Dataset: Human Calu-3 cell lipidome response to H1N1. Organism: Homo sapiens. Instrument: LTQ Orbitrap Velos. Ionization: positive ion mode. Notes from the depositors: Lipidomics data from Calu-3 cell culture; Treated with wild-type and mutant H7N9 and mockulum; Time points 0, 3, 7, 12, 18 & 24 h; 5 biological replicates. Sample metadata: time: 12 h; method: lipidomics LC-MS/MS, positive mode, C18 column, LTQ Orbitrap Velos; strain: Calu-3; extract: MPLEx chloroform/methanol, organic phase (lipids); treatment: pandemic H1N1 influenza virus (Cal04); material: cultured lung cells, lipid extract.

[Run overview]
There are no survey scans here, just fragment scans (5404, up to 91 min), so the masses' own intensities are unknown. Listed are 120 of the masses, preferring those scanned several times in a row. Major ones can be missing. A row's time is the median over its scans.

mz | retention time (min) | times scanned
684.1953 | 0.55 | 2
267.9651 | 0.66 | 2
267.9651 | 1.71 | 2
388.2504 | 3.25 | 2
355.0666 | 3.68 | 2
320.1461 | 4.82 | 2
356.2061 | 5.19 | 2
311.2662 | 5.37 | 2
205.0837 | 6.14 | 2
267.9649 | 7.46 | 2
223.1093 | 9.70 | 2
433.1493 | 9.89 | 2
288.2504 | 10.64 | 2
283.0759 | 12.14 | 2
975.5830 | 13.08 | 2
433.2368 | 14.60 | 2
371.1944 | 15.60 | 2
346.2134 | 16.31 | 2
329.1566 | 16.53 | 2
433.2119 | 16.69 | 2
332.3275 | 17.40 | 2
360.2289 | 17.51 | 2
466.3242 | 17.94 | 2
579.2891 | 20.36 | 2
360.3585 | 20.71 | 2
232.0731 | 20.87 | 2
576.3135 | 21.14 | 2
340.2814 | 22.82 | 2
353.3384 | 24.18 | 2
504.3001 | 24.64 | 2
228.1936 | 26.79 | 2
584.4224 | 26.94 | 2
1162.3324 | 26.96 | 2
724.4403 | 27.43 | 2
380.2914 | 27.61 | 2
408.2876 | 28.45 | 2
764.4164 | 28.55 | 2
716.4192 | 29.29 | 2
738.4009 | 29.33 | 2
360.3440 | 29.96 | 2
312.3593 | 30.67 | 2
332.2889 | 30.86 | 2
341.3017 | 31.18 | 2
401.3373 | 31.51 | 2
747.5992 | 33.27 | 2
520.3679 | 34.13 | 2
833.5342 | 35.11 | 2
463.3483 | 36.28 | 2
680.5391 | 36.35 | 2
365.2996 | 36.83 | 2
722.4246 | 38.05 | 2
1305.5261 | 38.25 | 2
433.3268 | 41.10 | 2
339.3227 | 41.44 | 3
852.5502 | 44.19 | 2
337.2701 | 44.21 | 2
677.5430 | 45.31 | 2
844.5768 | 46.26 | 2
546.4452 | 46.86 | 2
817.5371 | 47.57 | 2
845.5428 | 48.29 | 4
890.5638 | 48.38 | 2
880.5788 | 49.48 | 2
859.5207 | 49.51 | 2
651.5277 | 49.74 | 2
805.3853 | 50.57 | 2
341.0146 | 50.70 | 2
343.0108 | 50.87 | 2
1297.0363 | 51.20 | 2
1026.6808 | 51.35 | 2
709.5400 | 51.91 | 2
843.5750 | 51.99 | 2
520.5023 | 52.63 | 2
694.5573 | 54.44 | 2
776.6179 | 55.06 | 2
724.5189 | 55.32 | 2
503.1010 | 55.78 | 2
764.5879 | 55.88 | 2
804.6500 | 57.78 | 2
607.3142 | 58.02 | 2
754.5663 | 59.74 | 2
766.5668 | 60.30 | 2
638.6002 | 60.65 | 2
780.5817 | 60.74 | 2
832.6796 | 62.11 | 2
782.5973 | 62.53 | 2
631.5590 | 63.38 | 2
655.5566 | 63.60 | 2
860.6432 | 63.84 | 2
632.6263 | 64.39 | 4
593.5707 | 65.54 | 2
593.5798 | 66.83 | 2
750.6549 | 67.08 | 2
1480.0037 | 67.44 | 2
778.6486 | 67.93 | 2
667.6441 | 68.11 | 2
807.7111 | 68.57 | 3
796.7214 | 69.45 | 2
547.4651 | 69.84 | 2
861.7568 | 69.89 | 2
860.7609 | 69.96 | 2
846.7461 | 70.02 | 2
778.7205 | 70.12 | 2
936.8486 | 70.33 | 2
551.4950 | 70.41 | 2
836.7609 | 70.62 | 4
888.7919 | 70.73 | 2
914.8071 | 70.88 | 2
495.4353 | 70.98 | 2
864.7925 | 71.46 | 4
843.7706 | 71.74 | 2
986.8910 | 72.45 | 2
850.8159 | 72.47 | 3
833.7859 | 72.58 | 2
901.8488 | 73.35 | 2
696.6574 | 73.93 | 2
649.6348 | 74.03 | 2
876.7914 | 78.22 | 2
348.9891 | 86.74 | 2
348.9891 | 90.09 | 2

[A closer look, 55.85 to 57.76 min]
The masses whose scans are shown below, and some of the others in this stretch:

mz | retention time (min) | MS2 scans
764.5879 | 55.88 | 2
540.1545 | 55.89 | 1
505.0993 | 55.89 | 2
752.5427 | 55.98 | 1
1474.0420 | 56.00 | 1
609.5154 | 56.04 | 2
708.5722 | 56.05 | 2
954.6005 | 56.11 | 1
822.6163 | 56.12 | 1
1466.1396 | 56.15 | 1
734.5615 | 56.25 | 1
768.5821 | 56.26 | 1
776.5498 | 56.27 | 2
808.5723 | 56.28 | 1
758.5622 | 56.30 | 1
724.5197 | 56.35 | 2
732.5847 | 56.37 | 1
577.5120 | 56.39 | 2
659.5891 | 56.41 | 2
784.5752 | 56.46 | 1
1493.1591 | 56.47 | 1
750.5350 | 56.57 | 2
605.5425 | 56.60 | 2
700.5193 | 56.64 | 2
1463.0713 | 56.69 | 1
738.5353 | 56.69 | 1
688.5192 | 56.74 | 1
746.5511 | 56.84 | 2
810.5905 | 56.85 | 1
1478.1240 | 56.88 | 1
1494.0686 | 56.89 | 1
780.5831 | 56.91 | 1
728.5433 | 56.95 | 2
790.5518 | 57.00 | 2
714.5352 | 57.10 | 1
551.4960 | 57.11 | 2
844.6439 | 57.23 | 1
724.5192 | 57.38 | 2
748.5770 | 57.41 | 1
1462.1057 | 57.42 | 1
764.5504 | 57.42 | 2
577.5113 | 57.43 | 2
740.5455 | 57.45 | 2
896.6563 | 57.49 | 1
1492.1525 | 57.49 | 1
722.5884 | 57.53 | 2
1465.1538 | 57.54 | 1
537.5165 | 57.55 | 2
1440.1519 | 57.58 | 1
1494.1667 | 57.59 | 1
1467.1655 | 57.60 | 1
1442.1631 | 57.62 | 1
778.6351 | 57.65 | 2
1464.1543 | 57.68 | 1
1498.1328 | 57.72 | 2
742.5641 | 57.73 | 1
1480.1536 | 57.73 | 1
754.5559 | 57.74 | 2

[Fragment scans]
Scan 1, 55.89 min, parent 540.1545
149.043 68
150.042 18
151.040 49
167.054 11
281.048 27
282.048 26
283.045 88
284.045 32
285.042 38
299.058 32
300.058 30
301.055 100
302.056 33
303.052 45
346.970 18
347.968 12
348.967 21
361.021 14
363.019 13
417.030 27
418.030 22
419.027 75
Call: Small ions: 149.043 C5H9O5+.

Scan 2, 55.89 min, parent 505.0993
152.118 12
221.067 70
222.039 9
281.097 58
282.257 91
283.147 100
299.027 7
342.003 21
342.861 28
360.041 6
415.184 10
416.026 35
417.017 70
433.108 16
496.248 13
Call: Reads as siloxane background ion. This scan alone may not settle the call.

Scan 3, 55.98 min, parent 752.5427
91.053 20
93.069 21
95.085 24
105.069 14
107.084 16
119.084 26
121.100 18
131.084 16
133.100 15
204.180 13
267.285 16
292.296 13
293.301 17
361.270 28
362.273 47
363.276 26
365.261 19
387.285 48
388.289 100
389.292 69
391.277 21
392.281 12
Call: Small ions: 133.100 C10H13+, 131.084 C10H11+, 121.100 C9H13+, 119.084 C9H11+, 107.084 C8H11+, 105.069 C8H9+, 95.085 C7H11+, 93.069 C7H9+, 91.053 C7H7+.

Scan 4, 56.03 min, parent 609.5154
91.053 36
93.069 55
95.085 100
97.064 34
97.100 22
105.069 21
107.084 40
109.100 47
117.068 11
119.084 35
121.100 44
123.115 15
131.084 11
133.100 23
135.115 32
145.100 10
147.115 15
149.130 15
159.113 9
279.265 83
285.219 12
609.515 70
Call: Tentative formulas, best first: C36H69N2O5+, score 0.34. Small ions: 149.130 C11H17+, 145.100 C11H13+, 135.115 C10H15+, 133.100 C10H13+, 131.084 C10H11+, 123.115 C9H15+, 121.100 C9H13+, 119.084 C9H11+, 117.068 C9H9+, 109.100 C8H13+, 107.084 C8H11+, 105.069 C8H9+, 97.100 C7H13+, 97.064 C6H9O+, 95.085 C7H11+, 93.069 C7H9+, 91.053 C7H7+.

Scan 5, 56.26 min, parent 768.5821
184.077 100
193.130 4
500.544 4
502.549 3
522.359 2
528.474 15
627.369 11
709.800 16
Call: Tentative composition C44H83NO7P+.

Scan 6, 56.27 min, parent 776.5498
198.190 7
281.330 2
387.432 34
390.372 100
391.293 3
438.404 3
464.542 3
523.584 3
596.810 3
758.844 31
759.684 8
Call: Composition C45H79NO7P+; not identified further. This scan alone may not settle the call.

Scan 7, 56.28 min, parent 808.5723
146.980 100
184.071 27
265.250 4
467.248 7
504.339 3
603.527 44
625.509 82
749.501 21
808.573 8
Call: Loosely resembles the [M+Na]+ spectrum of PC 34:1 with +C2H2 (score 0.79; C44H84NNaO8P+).

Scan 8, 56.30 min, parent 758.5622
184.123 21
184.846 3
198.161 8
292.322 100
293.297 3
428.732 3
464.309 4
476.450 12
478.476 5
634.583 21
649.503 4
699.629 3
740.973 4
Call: Composition C42H81NO8P+; not identified further.

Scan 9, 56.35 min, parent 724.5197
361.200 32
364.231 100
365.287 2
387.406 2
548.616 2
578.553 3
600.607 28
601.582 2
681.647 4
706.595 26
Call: Composition C41H75NO7P+; not identified further. This scan alone may not settle the call.

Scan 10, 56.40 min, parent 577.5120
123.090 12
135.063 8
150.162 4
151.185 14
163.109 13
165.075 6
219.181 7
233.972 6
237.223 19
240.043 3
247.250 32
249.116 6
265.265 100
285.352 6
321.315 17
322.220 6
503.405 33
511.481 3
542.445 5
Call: Composition C37H69O4+; not identified further. This scan alone may not settle the call.

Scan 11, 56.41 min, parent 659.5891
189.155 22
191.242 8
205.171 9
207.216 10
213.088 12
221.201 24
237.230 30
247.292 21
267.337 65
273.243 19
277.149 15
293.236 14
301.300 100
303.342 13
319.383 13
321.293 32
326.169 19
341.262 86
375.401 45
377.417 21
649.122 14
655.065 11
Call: Composition C43H79O4+; not identified further. This scan alone may not settle the call. Much of the strong signal is not assigned to this ion.

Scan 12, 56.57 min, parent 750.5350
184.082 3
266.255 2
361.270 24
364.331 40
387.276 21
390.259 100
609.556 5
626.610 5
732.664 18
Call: Composition C43H77NO7P+; not identified further. This scan alone may not settle the call.
Peaks: 361.270 C23H37O3+; 390.259 C23H36NO4+

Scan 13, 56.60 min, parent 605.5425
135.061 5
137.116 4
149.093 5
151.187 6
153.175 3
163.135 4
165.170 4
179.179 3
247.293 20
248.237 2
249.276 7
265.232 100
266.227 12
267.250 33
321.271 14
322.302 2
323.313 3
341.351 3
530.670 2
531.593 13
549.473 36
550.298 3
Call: Composition C39H73O4+; not identified further. This scan alone may not settle the call.

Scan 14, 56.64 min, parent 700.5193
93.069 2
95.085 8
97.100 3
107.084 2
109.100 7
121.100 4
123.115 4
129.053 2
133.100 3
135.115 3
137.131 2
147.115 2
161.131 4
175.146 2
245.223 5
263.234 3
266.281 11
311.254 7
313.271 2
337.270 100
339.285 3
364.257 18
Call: Composition C39H75NO7P+; not identified further.
Peaks: 95.085 C7H11+; 109.100 C8H13+; 123.115 C9H15+; 245.223 C18H29+; 266.281 C18H36N+; 311.254 C19H35O3+; 337.270 C21H37O3+; 364.257 C18H39NO4P+

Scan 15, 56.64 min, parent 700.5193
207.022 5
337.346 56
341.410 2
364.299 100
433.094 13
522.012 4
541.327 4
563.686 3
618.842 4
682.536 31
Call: Composition C39H75NO7P+; not identified further. This scan alone may not settle the call.

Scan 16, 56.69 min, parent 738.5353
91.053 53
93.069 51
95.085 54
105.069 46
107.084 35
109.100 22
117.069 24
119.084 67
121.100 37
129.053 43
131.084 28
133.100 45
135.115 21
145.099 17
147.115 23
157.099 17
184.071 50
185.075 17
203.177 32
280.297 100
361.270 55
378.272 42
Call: [M+H]+ of PC O-34:5, C42H76NO7P (rule-based lipid annotation).
Peaks: 91.053 C7H7+; 93.069 C7H9+; 95.085 C7H11+; 105.069 C8H9+; 107.084 C8H11+; 109.100 C8H13+; 117.069 C9H9+; 119.084 C9H11+; 121.100 C9H13+; 129.053 C6H9O3+; 131.084 C10H11+; 133.100 C10H13+; 135.115 C10H15+; 145.099 C11H13+; 147.115 C11H15+; 157.099 C12H13+; 184.071 C5H15NO4P+; 203.177 C15H23+; 280.297 C19H38N+; 361.270 C23H37O3+; 378.272 C19H41NO4P+

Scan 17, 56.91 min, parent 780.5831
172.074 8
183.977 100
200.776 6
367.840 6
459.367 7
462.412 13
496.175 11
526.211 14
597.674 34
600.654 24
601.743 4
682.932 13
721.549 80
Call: Tentatively the lipid PE 40:3 (C45H84NO8P, [M+H-H2O]+).

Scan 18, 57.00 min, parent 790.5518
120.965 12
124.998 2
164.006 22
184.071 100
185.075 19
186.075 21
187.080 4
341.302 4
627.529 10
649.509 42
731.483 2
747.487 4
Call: Likely formula C42H80NO10P ([M+H]+, ion C42H81NO10P+). This scan alone may not settle the call.
Peaks: 184.071 C5H15NO4P+; 627.529 C41H71O4+; 649.509 C36H74O7P+

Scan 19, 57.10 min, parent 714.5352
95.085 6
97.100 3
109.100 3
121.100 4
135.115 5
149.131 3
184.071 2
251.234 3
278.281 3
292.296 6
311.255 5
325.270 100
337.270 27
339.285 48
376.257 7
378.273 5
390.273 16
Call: Composition C40H77NO7P+; not identified further.
Peaks: 95.085 C7H11+; 121.100 C9H13+; 135.115 C10H15+; 292.296 C20H38N+; 311.255 C19H35O3+; 325.270 C20H37O3+; 337.270 C21H37O3+; 339.285 C21H39O3+; 376.257 C19H39NO4P+; 378.273 C19H41NO4P+; 390.273 C20H41NO4P+

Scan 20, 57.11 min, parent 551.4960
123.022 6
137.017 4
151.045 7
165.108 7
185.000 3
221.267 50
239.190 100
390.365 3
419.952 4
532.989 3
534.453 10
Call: Composition C35H67O4+; not identified further. This scan alone may not settle the call.

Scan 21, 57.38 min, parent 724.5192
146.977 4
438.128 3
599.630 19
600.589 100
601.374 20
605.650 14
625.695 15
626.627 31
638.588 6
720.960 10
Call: Composition C41H75NO7P+; not identified further. This scan alone may not settle the call. Much of the strong signal is not assigned to this ion.

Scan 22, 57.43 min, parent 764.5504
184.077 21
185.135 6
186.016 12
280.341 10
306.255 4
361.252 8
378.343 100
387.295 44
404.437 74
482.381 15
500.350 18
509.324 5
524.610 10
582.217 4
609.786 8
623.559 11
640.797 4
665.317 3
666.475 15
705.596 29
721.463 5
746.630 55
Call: Tentative composition C44H79NO7P+. This scan alone may not settle the call.

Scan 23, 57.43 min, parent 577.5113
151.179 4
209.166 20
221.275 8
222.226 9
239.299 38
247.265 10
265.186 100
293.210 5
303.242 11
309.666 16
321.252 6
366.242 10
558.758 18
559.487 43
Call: Composition C37H69O4+; not identified further. This scan alone may not settle the call. Much of the strong signal is not assigned to this ion.

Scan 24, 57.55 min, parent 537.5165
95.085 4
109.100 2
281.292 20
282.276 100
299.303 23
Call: No annotation.

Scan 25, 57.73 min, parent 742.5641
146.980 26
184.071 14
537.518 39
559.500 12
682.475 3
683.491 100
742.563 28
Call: Tentative composition C40H82NNaO7P+. Likely class: Glycerophospholipids.
Peaks: 146.980 C2H5NaO4P+; 537.518 C35H69O3+; 559.500 C35H68NaO3+; 683.491 C37H73NaO7P+ loss of C3H9N; 742.563 C40H82NNaO7P+ precursor

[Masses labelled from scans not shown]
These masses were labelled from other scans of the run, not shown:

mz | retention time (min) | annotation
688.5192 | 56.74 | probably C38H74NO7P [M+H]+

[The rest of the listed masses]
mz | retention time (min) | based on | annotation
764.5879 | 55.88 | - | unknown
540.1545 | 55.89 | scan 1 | unknown
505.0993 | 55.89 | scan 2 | probably a siloxane background ion
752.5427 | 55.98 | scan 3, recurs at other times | unknown (perhaps background, or a peak's tail)
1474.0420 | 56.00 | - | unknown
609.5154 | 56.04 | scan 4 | unknown
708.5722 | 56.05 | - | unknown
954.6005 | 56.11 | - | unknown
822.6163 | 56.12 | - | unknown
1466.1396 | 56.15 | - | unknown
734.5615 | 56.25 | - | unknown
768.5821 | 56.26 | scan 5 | tentatively C44H83NO7P+
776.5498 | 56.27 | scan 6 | probably C45H79NO7P+
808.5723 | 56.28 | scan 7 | unknown
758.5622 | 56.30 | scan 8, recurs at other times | probably C42H81NO8P+ (perhaps background, or a peak's tail)
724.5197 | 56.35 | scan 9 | probably C41H75NO7P+
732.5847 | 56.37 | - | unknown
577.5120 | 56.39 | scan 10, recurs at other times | probably C37H69O4+ (perhaps background, or a peak's tail)
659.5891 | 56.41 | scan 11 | probably C43H79O4+ (the spectrum may be mixed)
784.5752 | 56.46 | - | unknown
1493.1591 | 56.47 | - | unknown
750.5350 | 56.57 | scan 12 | probably C43H77NO7P+
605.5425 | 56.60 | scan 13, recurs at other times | probably C39H73O4+ (perhaps background, or a peak's tail)
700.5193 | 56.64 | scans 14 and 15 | C39H75NO7P+
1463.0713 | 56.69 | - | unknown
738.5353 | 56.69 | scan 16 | PC O-34:5, C42H76NO7P [M+H]+
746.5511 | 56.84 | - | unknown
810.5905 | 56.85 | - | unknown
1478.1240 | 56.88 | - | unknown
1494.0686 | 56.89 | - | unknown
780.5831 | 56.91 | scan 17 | tentatively PE 40:3, C45H84NO8P [M+H-H2O]+
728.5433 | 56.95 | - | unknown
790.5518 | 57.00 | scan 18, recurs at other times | probably C42H80NO10P [M+H]+ (perhaps background, or a peak's tail)
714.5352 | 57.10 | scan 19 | C40H77NO7P+
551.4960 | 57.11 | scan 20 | probably C35H67O4+
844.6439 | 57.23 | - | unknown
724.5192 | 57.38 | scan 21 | probably C41H75NO7P+ (the spectrum may be mixed)
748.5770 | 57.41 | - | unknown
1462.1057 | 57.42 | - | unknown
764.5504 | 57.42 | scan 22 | tentatively C44H79NO7P+
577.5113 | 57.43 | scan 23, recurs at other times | probably C37H69O4+ (the spectrum may be mixed) (perhaps background, or a peak's tail)
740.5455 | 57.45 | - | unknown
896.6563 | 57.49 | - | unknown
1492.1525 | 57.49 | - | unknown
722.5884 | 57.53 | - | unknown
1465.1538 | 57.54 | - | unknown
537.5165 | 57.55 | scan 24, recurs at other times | unknown (perhaps background, or a peak's tail)
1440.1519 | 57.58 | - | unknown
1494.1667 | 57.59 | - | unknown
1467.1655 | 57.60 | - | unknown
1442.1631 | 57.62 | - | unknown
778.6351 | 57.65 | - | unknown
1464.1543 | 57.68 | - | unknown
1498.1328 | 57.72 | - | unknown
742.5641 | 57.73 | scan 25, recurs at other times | tentatively C40H82NNaO7P+ (perhaps background, or a peak's tail)
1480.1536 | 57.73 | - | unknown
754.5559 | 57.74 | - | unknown